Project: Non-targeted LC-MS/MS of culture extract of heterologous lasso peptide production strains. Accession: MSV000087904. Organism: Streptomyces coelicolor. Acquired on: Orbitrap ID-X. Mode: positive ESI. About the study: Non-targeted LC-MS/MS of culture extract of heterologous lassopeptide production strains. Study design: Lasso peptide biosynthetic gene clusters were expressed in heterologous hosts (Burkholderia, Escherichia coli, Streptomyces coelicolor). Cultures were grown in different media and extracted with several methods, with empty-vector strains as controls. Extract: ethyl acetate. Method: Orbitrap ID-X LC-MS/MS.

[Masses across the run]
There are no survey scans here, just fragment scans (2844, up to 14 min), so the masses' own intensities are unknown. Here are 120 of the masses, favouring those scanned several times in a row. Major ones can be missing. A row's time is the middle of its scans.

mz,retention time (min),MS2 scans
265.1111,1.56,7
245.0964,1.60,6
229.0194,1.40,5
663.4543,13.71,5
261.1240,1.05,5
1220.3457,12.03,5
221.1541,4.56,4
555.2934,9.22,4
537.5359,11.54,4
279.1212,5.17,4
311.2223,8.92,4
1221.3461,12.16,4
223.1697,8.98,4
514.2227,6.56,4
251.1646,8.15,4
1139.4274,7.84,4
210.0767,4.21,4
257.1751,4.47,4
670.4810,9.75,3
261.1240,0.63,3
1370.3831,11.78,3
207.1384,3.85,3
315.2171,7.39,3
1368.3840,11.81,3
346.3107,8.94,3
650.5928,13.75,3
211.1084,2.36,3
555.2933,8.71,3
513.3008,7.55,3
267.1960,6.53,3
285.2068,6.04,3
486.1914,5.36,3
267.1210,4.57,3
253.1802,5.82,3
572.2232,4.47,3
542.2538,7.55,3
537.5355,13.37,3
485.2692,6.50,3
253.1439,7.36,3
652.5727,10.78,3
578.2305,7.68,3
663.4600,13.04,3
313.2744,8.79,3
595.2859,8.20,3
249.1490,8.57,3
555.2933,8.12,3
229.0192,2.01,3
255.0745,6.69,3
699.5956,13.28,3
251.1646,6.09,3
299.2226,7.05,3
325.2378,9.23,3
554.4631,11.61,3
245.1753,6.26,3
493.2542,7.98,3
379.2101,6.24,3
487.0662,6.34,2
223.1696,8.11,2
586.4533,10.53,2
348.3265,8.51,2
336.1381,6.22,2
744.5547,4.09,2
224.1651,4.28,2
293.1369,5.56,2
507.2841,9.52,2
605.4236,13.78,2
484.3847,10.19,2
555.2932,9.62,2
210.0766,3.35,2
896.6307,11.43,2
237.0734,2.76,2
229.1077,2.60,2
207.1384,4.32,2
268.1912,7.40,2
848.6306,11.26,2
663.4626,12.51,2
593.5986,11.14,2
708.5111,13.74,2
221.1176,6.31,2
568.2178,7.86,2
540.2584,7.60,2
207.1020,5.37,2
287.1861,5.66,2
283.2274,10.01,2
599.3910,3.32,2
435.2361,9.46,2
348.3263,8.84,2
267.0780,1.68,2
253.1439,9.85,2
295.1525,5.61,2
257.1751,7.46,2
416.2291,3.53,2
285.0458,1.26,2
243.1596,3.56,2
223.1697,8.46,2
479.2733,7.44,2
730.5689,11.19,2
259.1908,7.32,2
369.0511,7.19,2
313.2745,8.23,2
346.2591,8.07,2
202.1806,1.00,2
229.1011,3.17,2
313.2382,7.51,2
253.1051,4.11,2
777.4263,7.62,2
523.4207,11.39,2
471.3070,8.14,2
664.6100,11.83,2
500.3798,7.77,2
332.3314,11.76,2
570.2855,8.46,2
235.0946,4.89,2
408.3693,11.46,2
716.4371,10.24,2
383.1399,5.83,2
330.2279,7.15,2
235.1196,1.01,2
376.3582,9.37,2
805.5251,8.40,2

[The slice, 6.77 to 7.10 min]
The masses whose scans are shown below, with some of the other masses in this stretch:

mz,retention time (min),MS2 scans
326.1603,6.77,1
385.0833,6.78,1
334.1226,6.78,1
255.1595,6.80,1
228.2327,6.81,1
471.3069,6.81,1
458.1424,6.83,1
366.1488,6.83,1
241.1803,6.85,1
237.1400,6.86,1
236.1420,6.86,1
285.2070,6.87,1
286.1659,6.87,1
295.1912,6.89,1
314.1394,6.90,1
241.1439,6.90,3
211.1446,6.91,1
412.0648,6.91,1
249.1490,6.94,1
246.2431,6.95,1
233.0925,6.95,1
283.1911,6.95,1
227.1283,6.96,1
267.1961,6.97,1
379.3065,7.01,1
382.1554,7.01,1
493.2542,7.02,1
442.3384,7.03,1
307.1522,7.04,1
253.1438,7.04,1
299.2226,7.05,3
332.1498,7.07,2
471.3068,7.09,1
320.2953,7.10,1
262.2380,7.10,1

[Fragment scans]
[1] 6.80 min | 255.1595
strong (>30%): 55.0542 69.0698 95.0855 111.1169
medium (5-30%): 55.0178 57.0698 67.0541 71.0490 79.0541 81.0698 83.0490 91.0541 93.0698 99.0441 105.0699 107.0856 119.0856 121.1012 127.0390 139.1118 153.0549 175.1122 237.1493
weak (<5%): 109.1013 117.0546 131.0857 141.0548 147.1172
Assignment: Ion formula C14H23O4+; adduct and structure open. Estimated probability 1.00.
Peak assignments: 237.1493 C14H21O3+ (loss of H2O); 175.1122 C12H15O+; 153.0549 C8H9O3+ (loss of C6H14O); 147.1172 C11H15+ (loss of C3H8O4); 141.0548 C7H9O3+ (loss of C7H14O); 139.1118 C9H15O+ (loss of C5H8O3); 131.0857 C10H11+; 127.0390 C6H7O3+ (loss of C8H16O); 121.1012 C9H13+ (loss of C5H10O4); 119.0856 C9H11+ (loss of C5H12O4); 117.0546 C5H9O3+ (loss of C9H14O); 111.1169 C8H15+ (loss of C6H8O4); 109.1013 C8H13+ (loss of C6H10O4); 107.0856 C8H11+ (loss of C6H12O4); 105.0699 C8H9+ (loss of C6H14O4); 99.0441 C5H7O2+ (loss of C9H16O2); 95.0855 C7H11+ (loss of C7H12O4); 93.0698 C7H9+ (loss of C7H14O4); 91.0541 C7H7+ (loss of C7H16O4); 83.0490 C5H7O+ (loss of C9H16O3); 81.0698 C6H9+ (loss of C8H14O4); 79.0541 C6H7+ (loss of C8H16O4); 71.0490 C4H7O+ (loss of C10H16O3); 69.0698 C5H9+ (loss of C9H14O4); 67.0541 C5H7+ (loss of C9H16O4); 57.0698 C4H9+ (loss of C10H14O4); 55.0542 C4H7+; 55.0178 C3H3O+

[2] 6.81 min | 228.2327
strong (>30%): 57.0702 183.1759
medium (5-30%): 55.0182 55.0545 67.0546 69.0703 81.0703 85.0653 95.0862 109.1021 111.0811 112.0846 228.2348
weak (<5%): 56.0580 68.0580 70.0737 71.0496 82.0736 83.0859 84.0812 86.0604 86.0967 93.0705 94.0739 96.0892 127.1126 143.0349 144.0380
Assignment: Ion formula C14H30NO+; adduct and structure open. Estimated probability 0.95.
Peak assignments: 127.1126 C8H15O+ (loss of C6H15N); 111.0811 C7H11O+; 109.1021 C8H13+; 95.0862 C7H11+; 85.0653 C5H9O+ (loss of C9H21N); 81.0703 C6H9+; 69.0703 C5H9+ (loss of C9H21NO); 67.0546 C5H7+; 57.0702 C4H9+ (loss of C10H21NO); 55.0545 C4H7+ (loss of C10H23NO); 55.0182 C3H3O+

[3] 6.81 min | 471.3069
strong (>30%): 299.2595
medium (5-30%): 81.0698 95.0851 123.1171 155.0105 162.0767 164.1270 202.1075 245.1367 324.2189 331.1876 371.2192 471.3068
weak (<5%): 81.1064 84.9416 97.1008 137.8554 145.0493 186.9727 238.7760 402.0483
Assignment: Fragments with one fitting formula: 123.1171 C9H15+, 95.0851 C7H11+, 81.0698 C6H9+. Formula: undetermined. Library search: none.

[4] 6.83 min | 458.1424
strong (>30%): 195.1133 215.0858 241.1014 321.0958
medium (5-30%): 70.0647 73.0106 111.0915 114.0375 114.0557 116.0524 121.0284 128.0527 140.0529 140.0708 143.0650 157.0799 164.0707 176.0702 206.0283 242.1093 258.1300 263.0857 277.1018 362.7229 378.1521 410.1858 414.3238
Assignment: Fragments with one fitting formula: 140.0708 C7H10NO2+, 111.0915 C6H11N2+, 70.0647 C4H8N+. Tentative formulas, best first: C22H25ClN5O2S+, score 0.24. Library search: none.

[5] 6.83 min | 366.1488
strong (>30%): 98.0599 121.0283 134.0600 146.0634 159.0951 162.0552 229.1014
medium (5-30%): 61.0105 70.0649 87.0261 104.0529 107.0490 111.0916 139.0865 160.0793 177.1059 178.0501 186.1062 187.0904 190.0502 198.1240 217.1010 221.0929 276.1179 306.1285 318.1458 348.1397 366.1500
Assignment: Ion C17H24N3O4S+, likely [M+H]+ of C17H23N3O4S; structure open. Estimated probability 0.84.
Peak assignments: 366.1500 C17H24N3O4S+ (precursor); 318.1458 C16H20N3O4+ (loss of CH4S); 276.1179 C16H20O2S+•; 217.1010 C9H17N2O2S+ (loss of C8H7NO2); 198.1240 C9H16N3O2+ (loss of C8H8O2S); 190.0502 C10H8NO3+ (loss of C7H16N2OS); 187.0904 C8H15N2OS+ (loss of C9H9NO3); 186.1062 C8H16N3S+ (loss of C9H8O4); 178.0501 C9H8NO3+ (loss of C8H16N2OS); 177.1059 C7H17N2OS+ (loss of C10H7NO3); 162.0552 C9H8NO2+; 160.0793 C7H14NOS+; 159.0951 C7H15N2S+; 146.0634 C6H12NOS+; 139.0865 C7H11N2O+; 134.0600 C8H8NO+; 121.0283 C7H5O2+; 111.0916 C6H11N2+; 107.0490 C7H7O+; 104.0529 C4H10NS+; 98.0599 C5H8NO+; 87.0261 C4H7S+; 70.0649 C4H8N+; 61.0105 C2H5S+
Ranked candidates for C17H23N3O4S [M+H]+: CSCCC(NC(=O)N1CC2CC(C1)c1cccc(=O)n1C2)C(=O)O (0.08); Cc1cccc2oc(CNC(=O)CCN(C)C3CCS(=O)(=O)C3)nc12 (0.07); none of these (0.85)

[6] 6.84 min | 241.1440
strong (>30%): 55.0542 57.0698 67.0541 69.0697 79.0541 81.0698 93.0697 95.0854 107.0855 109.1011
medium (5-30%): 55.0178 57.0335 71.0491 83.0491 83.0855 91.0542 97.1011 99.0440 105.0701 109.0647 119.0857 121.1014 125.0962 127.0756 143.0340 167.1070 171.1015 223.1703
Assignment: Ion formula C13H21O4+; adduct and structure open. Estimated probability 0.96.
Peak assignments: 171.1015 C9H15O3+ (loss of C4H6O); 167.1070 C10H15O2+ (loss of C3H6O2); 143.0340 C6H7O4+ (loss of C7H14); 127.0756 C7H11O2+ (loss of C6H10O2); 125.0962 C8H13O+ (loss of C5H8O3); 121.1014 C9H13+ (loss of C4H8O4); 119.0857 C9H11+ (loss of C4H10O4); 109.1011 C8H13+ (loss of C5H8O4); 109.0647 C7H9O+ (loss of C6H12O3); 107.0855 C8H11+ (loss of C5H10O4); 105.0701 C8H9+ (loss of C5H12O4); 99.0440 C5H7O2+ (loss of C8H14O2); 97.1011 C7H13+ (loss of C6H8O4); 95.0854 C7H11+ (loss of C6H10O4); 93.0697 C7H9+ (loss of C6H12O4); 91.0542 C7H7+ (loss of C6H14O4); 83.0855 C6H11+ (loss of C7H10O4); 83.0491 C5H7O+ (loss of C8H14O3); 81.0698 C6H9+ (loss of C7H12O4); 79.0541 C6H7+ (loss of C7H14O4); 71.0491 C4H7O+ (loss of C9H14O3); 69.0697 C5H9+ (loss of C8H12O4); 67.0541 C5H7+ (loss of C8H14O4); 57.0698 C4H9+ (loss of C9H12O4); 57.0335 C3H5O+ (loss of C10H16O3); 55.0542 C4H7+ (loss of C9H14O4); 55.0178 C3H3O+ (loss of C10H18O3)

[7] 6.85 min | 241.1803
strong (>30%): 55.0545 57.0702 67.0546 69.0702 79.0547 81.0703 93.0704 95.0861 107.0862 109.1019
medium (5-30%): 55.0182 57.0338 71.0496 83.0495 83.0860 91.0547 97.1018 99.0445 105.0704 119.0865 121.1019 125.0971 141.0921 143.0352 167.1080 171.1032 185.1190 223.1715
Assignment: Ion formula C14H25O3+; adduct and structure open. Estimated probability 1.00.
Peak assignments: 121.1019 C9H13+ (loss of C5H12O3); 109.1019 C8H13+ (loss of C6H12O3); 107.0862 C8H11+ (loss of C6H14O3); 105.0704 C8H9+; 99.0445 C5H7O2+ (loss of C9H18O); 97.1018 C7H13+ (loss of C7H12O3); 95.0861 C7H11+ (loss of C7H14O3); 93.0704 C7H9+ (loss of C7H16O3); 91.0547 C7H7+; 83.0860 C6H11+ (loss of C8H14O3); 83.0495 C5H7O+ (loss of C9H18O2); 81.0703 C6H9+ (loss of C8H16O3); 79.0547 C6H7+ (loss of C8H18O3); 71.0496 C4H7O+ (loss of C10H18O2); 69.0702 C5H9+ (loss of C9H16O3); 67.0546 C5H7+ (loss of C9H18O3); 57.0702 C4H9+ (loss of C10H16O3); 57.0338 C3H5O+ (loss of C11H20O2); 55.0545 C4H7+ (loss of C10H18O3); 55.0182 C3H3O+ (loss of C11H22O2)

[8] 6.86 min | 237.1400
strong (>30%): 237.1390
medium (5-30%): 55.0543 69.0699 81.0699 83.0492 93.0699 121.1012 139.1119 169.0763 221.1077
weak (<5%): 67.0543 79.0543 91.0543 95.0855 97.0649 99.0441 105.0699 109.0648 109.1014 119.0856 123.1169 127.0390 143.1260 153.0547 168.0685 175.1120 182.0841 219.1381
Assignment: Losses from the precursor: C5H8 to 169.0763. Fragments with one fitting formula: 123.1169 C9H15+, 121.1012 C9H13+, 119.0856 C9H11+, 109.1014 C8H13+, 105.0699 C8H9+, 95.0855 C7H11+, 93.0699 C7H9+, 91.0543 C7H7+, 81.0699 C6H9+, 79.0543 C6H7+, 69.0699 C5H9+, 67.0543 C5H7+, 55.0543 C4H7+. Formula: undetermined. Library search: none.

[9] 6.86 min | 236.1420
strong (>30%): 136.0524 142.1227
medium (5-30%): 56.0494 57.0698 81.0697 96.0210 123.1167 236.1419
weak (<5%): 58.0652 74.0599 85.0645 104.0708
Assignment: Fragments with one fitting formula: 142.1227 C8H16NO+, 81.0697 C6H9+, 57.0698 C4H9+, 56.0494 C3H6N+. Formula: undetermined. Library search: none.

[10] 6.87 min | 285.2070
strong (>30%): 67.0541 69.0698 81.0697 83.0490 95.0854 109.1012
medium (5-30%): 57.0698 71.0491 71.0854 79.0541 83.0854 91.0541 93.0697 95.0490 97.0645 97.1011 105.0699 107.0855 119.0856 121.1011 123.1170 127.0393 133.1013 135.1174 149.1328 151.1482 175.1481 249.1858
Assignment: Ion formula C16H29O4+; adduct and structure open. Estimated probability 1.00.
Peak assignments: 175.1481 C13H19+; 151.1482 C11H19+ (loss of C5H10O4); 149.1328 C11H17+ (loss of C5H12O4); 135.1174 C10H15+ (loss of C6H14O4); 133.1013 C10H13+; 127.0393 C6H7O3+ (loss of C10H22O); 123.1170 C9H15+ (loss of C7H14O4); 121.1011 C9H13+ (loss of C7H16O4); 119.0856 C9H11+; 109.1012 C8H13+ (loss of C8H16O4); 107.0855 C8H11+ (loss of C8H18O4); 105.0699 C8H9+; 97.1011 C7H13+ (loss of C9H16O4); 97.0645 C6H9O+ (loss of C10H20O3); 95.0854 C7H11+ (loss of C9H18O4); 95.0490 C6H7O+ (loss of C10H22O3); 93.0697 C7H9+ (loss of C9H20O4); 91.0541 C7H7+; 83.0854 C6H11+; 83.0490 C5H7O+; 81.0697 C6H9+; 79.0541 C6H7+; 71.0854 C5H11+; 71.0491 C4H7O+; 69.0698 C5H9+; 67.0541 C5H7+; 57.0698 C4H9+

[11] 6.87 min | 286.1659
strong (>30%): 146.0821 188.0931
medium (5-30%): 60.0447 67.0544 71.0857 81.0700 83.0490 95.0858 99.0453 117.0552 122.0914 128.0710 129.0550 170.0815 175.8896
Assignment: Fragments with one fitting formula: 170.0815 C8H12NO3+, 129.0550 C6H9O3+, 128.0710 C6H10NO2+, 117.0552 C5H9O3+, 95.0858 C7H11+, 83.0490 C5H7O+, 81.0700 C6H9+, 71.0857 C5H11+, 67.0544 C5H7+, 60.0447 C2H6NO+. Formula: undetermined. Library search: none.

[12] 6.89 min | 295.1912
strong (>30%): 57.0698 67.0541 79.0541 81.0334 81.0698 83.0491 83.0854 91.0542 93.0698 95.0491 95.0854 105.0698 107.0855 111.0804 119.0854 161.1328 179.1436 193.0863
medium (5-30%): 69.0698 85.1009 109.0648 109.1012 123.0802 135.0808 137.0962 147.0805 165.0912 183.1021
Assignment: C17H27O4+ fits the precursor's mass; [M+H]+ of C17H26O4. Structure not assigned.
Peak assignments: 193.0863 C11H13O3+ (loss of C6H14O); 183.1021 C10H15O3+ (loss of C7H12O); 179.1436 C12H19O+ (loss of C5H8O3); 165.0912 C10H13O2+ (loss of C7H14O2); 161.1328 C12H17+ (loss of C5H10O4); 147.0805 C10H11O+ (loss of C7H16O3); 137.0962 C9H13O+ (loss of C8H14O3); 135.0808 C9H11O+ (loss of C8H16O3); 123.0802 C8H11O+ (loss of C9H16O3); 119.0854 C9H11+ (loss of C8H16O4); 111.0804 C7H11O+ (loss of C10H16O3); 109.1012 C8H13+ (loss of C9H14O4); 109.0648 C7H9O+ (loss of C10H18O3); 107.0855 C8H11+ (loss of C9H16O4); 105.0698 C8H9+ (loss of C9H18O4); 95.0854 C7H11+; 95.0491 C6H7O+; 93.0698 C7H9+; 91.0542 C7H7+; 85.1009 C6H13+; 83.0854 C6H11+; 83.0491 C5H7O+; 81.0698 C6H9+; 81.0334 C5H5O+; 79.0541 C6H7+; 69.0698 C5H9+; 67.0541 C5H7+; 57.0698 C4H9+

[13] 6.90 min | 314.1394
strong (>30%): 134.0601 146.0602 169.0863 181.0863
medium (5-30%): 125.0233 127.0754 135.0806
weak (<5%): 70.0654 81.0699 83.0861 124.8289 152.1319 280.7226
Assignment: Ion C18H20NO4+, likely [M+H]+ of C18H19NO4; structure open. Estimated probability 0.94. Class: Indoles and derivatives.
Peak assignments: 181.0863 C10H13O3+ (loss of C8H7NO); 169.0863 C9H13O3+ (loss of C9H7NO); 146.0602 C9H8NO+ (loss of C9H12O3); 135.0806 C9H11O+ (loss of C9H9NO3); 134.0601 C8H8NO+ (loss of C10H12O3); 127.0754 C7H11O2+ (loss of C11H9NO2); 125.0233 C6H5O3+ (loss of C12H15NO); 83.0861 C6H11+; 81.0699 C6H9+

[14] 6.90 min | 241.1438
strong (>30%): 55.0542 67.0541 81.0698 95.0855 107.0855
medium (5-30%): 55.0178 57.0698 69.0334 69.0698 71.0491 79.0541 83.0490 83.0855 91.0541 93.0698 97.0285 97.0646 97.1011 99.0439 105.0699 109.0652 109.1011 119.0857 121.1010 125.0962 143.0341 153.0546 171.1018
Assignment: Ion C13H21O4+, likely [M+H]+ of C13H20O4; structure open. Estimated probability 0.87.
Peak assignments: 171.1018 C9H15O3+ (loss of C4H6O); 153.0546 C8H9O3+ (loss of C5H12O); 143.0341 C6H7O4+ (loss of C7H14); 125.0962 C8H13O+ (loss of C5H8O3); 121.1010 C9H13+ (loss of C4H8O4); 119.0857 C9H11+ (loss of C4H10O4); 109.1011 C8H13+ (loss of C5H8O4); 109.0652 C7H9O+ (loss of C6H12O3); 107.0855 C8H11+ (loss of C5H10O4); 105.0699 C8H9+ (loss of C5H12O4); 99.0439 C5H7O2+ (loss of C8H14O2); 97.1011 C7H13+ (loss of C6H8O4); 97.0646 C6H9O+ (loss of C7H12O3); 97.0285 C5H5O2+ (loss of C8H16O2); 95.0855 C7H11+ (loss of C6H10O4); 93.0698 C7H9+ (loss of C6H12O4); 91.0541 C7H7+ (loss of C6H14O4); 83.0855 C6H11+ (loss of C7H10O4); 83.0490 C5H7O+ (loss of C8H14O3); 81.0698 C6H9+ (loss of C7H12O4); 79.0541 C6H7+ (loss of C7H14O4); 71.0491 C4H7O+ (loss of C9H14O3); 69.0698 C5H9+ (loss of C8H12O4); 69.0334 C4H5O+ (loss of C9H16O3); 67.0541 C5H7+ (loss of C8H14O4); 57.0698 C4H9+ (loss of C9H12O4); 55.0542 C4H7+ (loss of C9H14O4); 55.0178 C3H3O+ (loss of C10H18O3)

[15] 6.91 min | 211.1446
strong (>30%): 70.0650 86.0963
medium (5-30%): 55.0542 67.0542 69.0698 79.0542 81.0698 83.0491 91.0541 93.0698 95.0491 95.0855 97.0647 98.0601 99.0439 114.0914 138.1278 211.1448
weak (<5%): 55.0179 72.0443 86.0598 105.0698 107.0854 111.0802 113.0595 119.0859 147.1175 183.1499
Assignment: [M+H]+ of C11H18N2O2; a weak lead is Cyclo(proline-leucine), CC(C)CC1NC(=O)C2CCCN2C1=O or something close to it. Estimated probability 0.52. Class: Carboxylic acids and derivatives.
Peak assignments: 211.1448 C11H19N2O2+ (precursor); 183.1499 C10H19N2O+ (loss of CO); 138.1278 C9H16N+ (loss of C2H3NO2); 114.0914 C6H12NO+ (loss of C5H7NO); 107.0854 C8H11+ (loss of C3H8N2O2); 99.0439 C5H7O2+ (loss of C6H12N2); 98.0601 C5H8NO+ (loss of C6H11NO); 97.0647 C6H9O+ (loss of C5H10N2O); 95.0855 C7H11+ (loss of C4H8N2O2); 95.0491 C6H7O+ (loss of C5H12N2O); 93.0698 C7H9+ (loss of C4H10N2O2); 91.0541 C7H7+ (loss of C4H12N2O2); 86.0963 C5H12N+ (loss of C6H7NO2); 86.0598 C4H8NO+ (loss of C7H11NO); 83.0491 C5H7O+ (loss of C6H12N2O); 81.0698 C6H9+ (loss of C5H10N2O2); 79.0542 C6H7+ (loss of C5H12N2O2); 70.0650 C4H8N+ (loss of C7H11NO2); 69.0698 C5H9+ (loss of C6H10N2O2); 67.0542 C5H7+ (loss of C6H12N2O2); 55.0542 C4H7+ (loss of C7H12N2O2)

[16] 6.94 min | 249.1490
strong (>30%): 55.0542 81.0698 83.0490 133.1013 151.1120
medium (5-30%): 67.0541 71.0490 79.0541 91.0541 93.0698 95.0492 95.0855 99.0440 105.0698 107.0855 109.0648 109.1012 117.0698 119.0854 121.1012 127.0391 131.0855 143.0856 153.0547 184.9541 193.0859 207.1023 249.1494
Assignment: Ion formula C15H21O3+; adduct and structure open. Estimated probability 1.00.
Peak assignments: 249.1494 C15H21O3+ (precursor); 207.1023 C12H15O3+ (loss of C3H6); 193.0859 C11H13O3+ (loss of C4H8); 153.0547 C8H9O3+ (loss of C7H12); 151.1120 C10H15O+ (loss of C5H6O2); 143.0856 C11H11+ (loss of C4H10O3); 133.1013 C10H13+ (loss of C5H8O3); 131.0855 C10H11+ (loss of C5H10O3); 127.0391 C6H7O3+ (loss of C9H14); 121.1012 C9H13+ (loss of C6H8O3); 119.0854 C9H11+ (loss of C6H10O3); 117.0698 C9H9+ (loss of C6H12O3); 109.1012 C8H13+ (loss of C7H8O3); 109.0648 C7H9O+ (loss of C8H12O2); 107.0855 C8H11+ (loss of C7H10O3); 105.0698 C8H9+ (loss of C7H12O3); 99.0440 C5H7O2+ (loss of C10H14O); 95.0855 C7H11+ (loss of C8H10O3); 95.0492 C6H7O+ (loss of C9H14O2); 93.0698 C7H9+ (loss of C8H12O3); 91.0541 C7H7+ (loss of C8H14O3); 83.0490 C5H7O+ (loss of C10H14O2); 81.0698 C6H9+ (loss of C9H12O3); 79.0541 C6H7+ (loss of C9H14O3); 71.0490 C4H7O+ (loss of C11H14O2); 67.0541 C5H7+ (loss of C10H14O3); 55.0542 C4H7+ (loss of C11H14O3)

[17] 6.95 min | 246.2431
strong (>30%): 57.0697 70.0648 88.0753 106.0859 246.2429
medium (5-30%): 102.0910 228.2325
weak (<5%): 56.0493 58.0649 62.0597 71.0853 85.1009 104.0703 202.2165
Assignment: Ion formula C14H32NO2+; adduct and structure open. Estimated probability 1.00.
Peak assignments: 246.2429 C14H32NO2+ (precursor); 228.2325 C14H30NO+ (loss of H2O); 71.0853 C5H11+ (loss of C9H21NO2); 57.0697 C4H9+ (loss of C10H23NO2)

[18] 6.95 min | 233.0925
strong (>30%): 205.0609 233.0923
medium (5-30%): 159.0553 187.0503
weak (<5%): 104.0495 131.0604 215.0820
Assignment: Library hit: nalidixic acid; C12H12N2O3; [M+H]+; c1(C(=O)O)cn(CC)c2nc(C)ccc2c1=O. (Organoheterocyclic compounds / Diazanaphthalenes).
Peak assignments: 233.0923 C12H13N2O3+ (precursor); 215.0820 C12H11N2O2+ (loss of H2O); 205.0609 C10H9N2O3+ (loss of C2H4); 187.0503 C10H7N2O2+ (loss of C2H6O); 159.0553 C9H7N2O+ (loss of C3H6O2); 131.0604 C8H7N2+ (loss of C4H6O3); 104.0495 C7H6N+ (loss of C5H7NO3)

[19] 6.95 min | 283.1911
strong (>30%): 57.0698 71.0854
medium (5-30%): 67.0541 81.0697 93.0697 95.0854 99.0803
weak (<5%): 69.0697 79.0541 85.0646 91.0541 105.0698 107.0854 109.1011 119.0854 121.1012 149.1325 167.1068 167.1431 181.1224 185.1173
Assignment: Ion formula C16H27O4+; adduct and structure open. Estimated probability 0.99.
Peak assignments: 185.1173 C10H17O3+ (loss of C6H10O); 107.0854 C8H11+ (loss of C8H16O4); 99.0803 C6H11O+ (loss of C10H16O3); 95.0854 C7H11+ (loss of C9H16O4); 93.0697 C7H9+ (loss of C9H18O4); 85.0646 C5H9O+ (loss of C11H18O3); 81.0697 C6H9+; 79.0541 C6H7+; 71.0854 C5H11+; 69.0697 C5H9+; 67.0541 C5H7+; 57.0698 C4H9+

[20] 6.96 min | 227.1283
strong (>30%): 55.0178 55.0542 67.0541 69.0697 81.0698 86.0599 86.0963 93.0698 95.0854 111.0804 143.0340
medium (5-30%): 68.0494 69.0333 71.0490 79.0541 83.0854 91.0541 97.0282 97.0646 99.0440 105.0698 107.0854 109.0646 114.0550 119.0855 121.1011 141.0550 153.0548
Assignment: Losses from the precursor: C5H8O4 to 95.0854, C6H10O4 to 81.0698. Fragments with one fitting formula: 153.0548 C8H9O3+, 143.0340 C6H7O4+, 141.0550 C7H9O3+, 121.1011 C9H13+, 119.0855 C9H11+, 111.0804 C7H11O+, 109.0646 C7H9O+, 107.0854 C8H11+, 105.0698 C8H9+, 99.0440 C5H7O2+, 97.0646 C6H9O+, 97.0282 C5H5O2+, 95.0854 C7H11+, 93.0698 C7H9+, 91.0541 C7H7+, 86.0963 C5H12N+, 83.0854 C6H11+, 81.0698 C6H9+, 79.0541 C6H7+, 71.0490 C4H7O+, 69.0697 C5H9+, 69.0333 C4H5O+, 68.0494 C4H6N+, 67.0541 C5H7+, 55.0542 C4H7+, 55.0178 C3H3O+. Possible markers: 91.0541 (benzyl or tropylium), 86.0963 (leucine or isoleucine immonium). Formula: undetermined. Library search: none.

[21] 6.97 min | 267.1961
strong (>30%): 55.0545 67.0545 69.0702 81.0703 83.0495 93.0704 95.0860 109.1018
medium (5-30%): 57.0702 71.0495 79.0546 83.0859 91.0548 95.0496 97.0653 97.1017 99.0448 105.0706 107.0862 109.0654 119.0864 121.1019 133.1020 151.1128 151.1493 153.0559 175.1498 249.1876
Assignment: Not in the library, but it fragments like b-Caryophyllene oxide (C=C1CCC2OC2(C)CCC2C1CC2(C)C) offset by +46.0055 = +CH2O2. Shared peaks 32, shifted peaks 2. That gives C16H26O3 ([M+H]+). Treat the relationship as a lead only.
Peak assignments: 133.1020 C10H13+ (loss of C6H14O3); 121.1019 C9H13+ (loss of C7H14O3); 119.0864 C9H11+ (loss of C7H16O3); 109.1018 C8H13+ (loss of C8H14O3); 109.0654 C7H9O+ (loss of C9H18O2); 107.0862 C8H11+ (loss of C8H16O3); 105.0706 C8H9+ (loss of C8H18O3); 97.1017 C7H13+ (loss of C9H14O3); 97.0653 C6H9O+ (loss of C10H18O2); 95.0860 C7H11+ (loss of C9H16O3); 95.0496 C6H7O+ (loss of C10H20O2); 93.0704 C7H9+ (loss of C9H18O3); 91.0548 C7H7+ (loss of C9H20O3); 83.0859 C6H11+ (loss of C10H16O3); 83.0495 C5H7O+ (loss of C11H20O2); 81.0703 C6H9+ (loss of C10H18O3); 79.0546 C6H7+ (loss of C10H20O3); 71.0495 C4H7O+ (loss of C12H20O2); 69.0702 C5H9+ (loss of C11H18O3); 67.0545 C5H7+; 57.0702 C4H9+; 55.0545 C4H7+

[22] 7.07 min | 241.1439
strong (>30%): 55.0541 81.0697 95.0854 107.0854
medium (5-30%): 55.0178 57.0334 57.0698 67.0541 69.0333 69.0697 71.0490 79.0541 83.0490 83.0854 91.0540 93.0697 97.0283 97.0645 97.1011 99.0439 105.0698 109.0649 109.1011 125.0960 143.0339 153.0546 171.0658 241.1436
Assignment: Ion C13H21O4+, likely [M+H]+ of C13H20O4; structure open. Estimated probability 0.87.
Peak assignments: 241.1436 C13H21O4+ (precursor); 171.0658 C8H11O4+ (loss of C5H10); 153.0546 C8H9O3+ (loss of C5H12O); 143.0339 C6H7O4+ (loss of C7H14); 125.0960 C8H13O+ (loss of C5H8O3); 109.1011 C8H13+ (loss of C5H8O4); 109.0649 C7H9O+ (loss of C6H12O3); 107.0854 C8H11+ (loss of C5H10O4); 105.0698 C8H9+ (loss of C5H12O4); 99.0439 C5H7O2+ (loss of C8H14O2); 97.1011 C7H13+ (loss of C6H8O4); 97.0645 C6H9O+ (loss of C7H12O3); 97.0283 C5H5O2+ (loss of C8H16O2); 95.0854 C7H11+ (loss of C6H10O4); 93.0697 C7H9+ (loss of C6H12O4); 91.0540 C7H7+ (loss of C6H14O4); 83.0854 C6H11+ (loss of C7H10O4); 83.0490 C5H7O+ (loss of C8H14O3); 81.0697 C6H9+ (loss of C7H12O4); 79.0541 C6H7+ (loss of C7H14O4); 71.0490 C4H7O+ (loss of C9H14O3); 69.0697 C5H9+ (loss of C8H12O4); 69.0333 C4H5O+ (loss of C9H16O3); 67.0541 C5H7+ (loss of C8H14O4); 57.0698 C4H9+ (loss of C9H12O4); 57.0334 C3H5O+ (loss of C10H16O3); 55.0541 C4H7+ (loss of C9H14O4); 55.0178 C3H3O+ (loss of C10H18O3)

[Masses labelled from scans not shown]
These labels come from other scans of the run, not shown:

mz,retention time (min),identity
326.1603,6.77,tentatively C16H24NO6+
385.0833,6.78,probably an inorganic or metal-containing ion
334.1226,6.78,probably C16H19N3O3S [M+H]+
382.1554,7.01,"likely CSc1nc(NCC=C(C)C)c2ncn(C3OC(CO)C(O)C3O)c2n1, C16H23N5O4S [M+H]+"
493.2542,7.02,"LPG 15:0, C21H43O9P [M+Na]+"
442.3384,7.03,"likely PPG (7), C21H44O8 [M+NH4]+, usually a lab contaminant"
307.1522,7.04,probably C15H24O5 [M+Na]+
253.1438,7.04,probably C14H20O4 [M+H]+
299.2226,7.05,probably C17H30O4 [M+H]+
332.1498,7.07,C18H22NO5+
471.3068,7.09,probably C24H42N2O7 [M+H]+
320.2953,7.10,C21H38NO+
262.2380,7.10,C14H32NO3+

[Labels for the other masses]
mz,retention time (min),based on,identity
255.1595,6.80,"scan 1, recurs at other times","C14H23O4+ (perhaps background, or a peak's tail)"
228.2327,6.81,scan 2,C14H30NO+
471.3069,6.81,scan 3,unknown
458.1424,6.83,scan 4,unknown
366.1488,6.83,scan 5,probably C17H23N3O4S [M+H]+
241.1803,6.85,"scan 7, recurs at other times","C14H25O3+ (perhaps background, or a peak's tail)"
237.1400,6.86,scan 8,unknown
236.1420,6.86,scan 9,unknown
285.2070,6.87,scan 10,C16H29O4+
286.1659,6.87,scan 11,unknown
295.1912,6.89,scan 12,probably C17H26O4 [M+H]+
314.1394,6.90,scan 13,probably C18H19NO4 [M+H]+
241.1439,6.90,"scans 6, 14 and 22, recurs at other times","probably C13H20O4 [M+H]+ (perhaps background, or a peak's tail)"
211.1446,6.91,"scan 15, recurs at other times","tentatively Cyclo(proline-leucine) or an isomer, C11H18N2O2 [M+H]+ (perhaps background, or a peak's tail)"
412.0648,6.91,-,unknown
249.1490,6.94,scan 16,C15H21O3+
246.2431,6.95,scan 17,C14H32NO2+
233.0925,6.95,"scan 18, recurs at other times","putatively nalidixic acid, C12H12N2O3 [M+H]+ (perhaps background, or a peak's tail)"
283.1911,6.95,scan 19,C16H27O4+
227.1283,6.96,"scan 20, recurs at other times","unknown (perhaps background, or a peak's tail)"
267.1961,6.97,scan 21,probably C16H26O3 [M+H]+
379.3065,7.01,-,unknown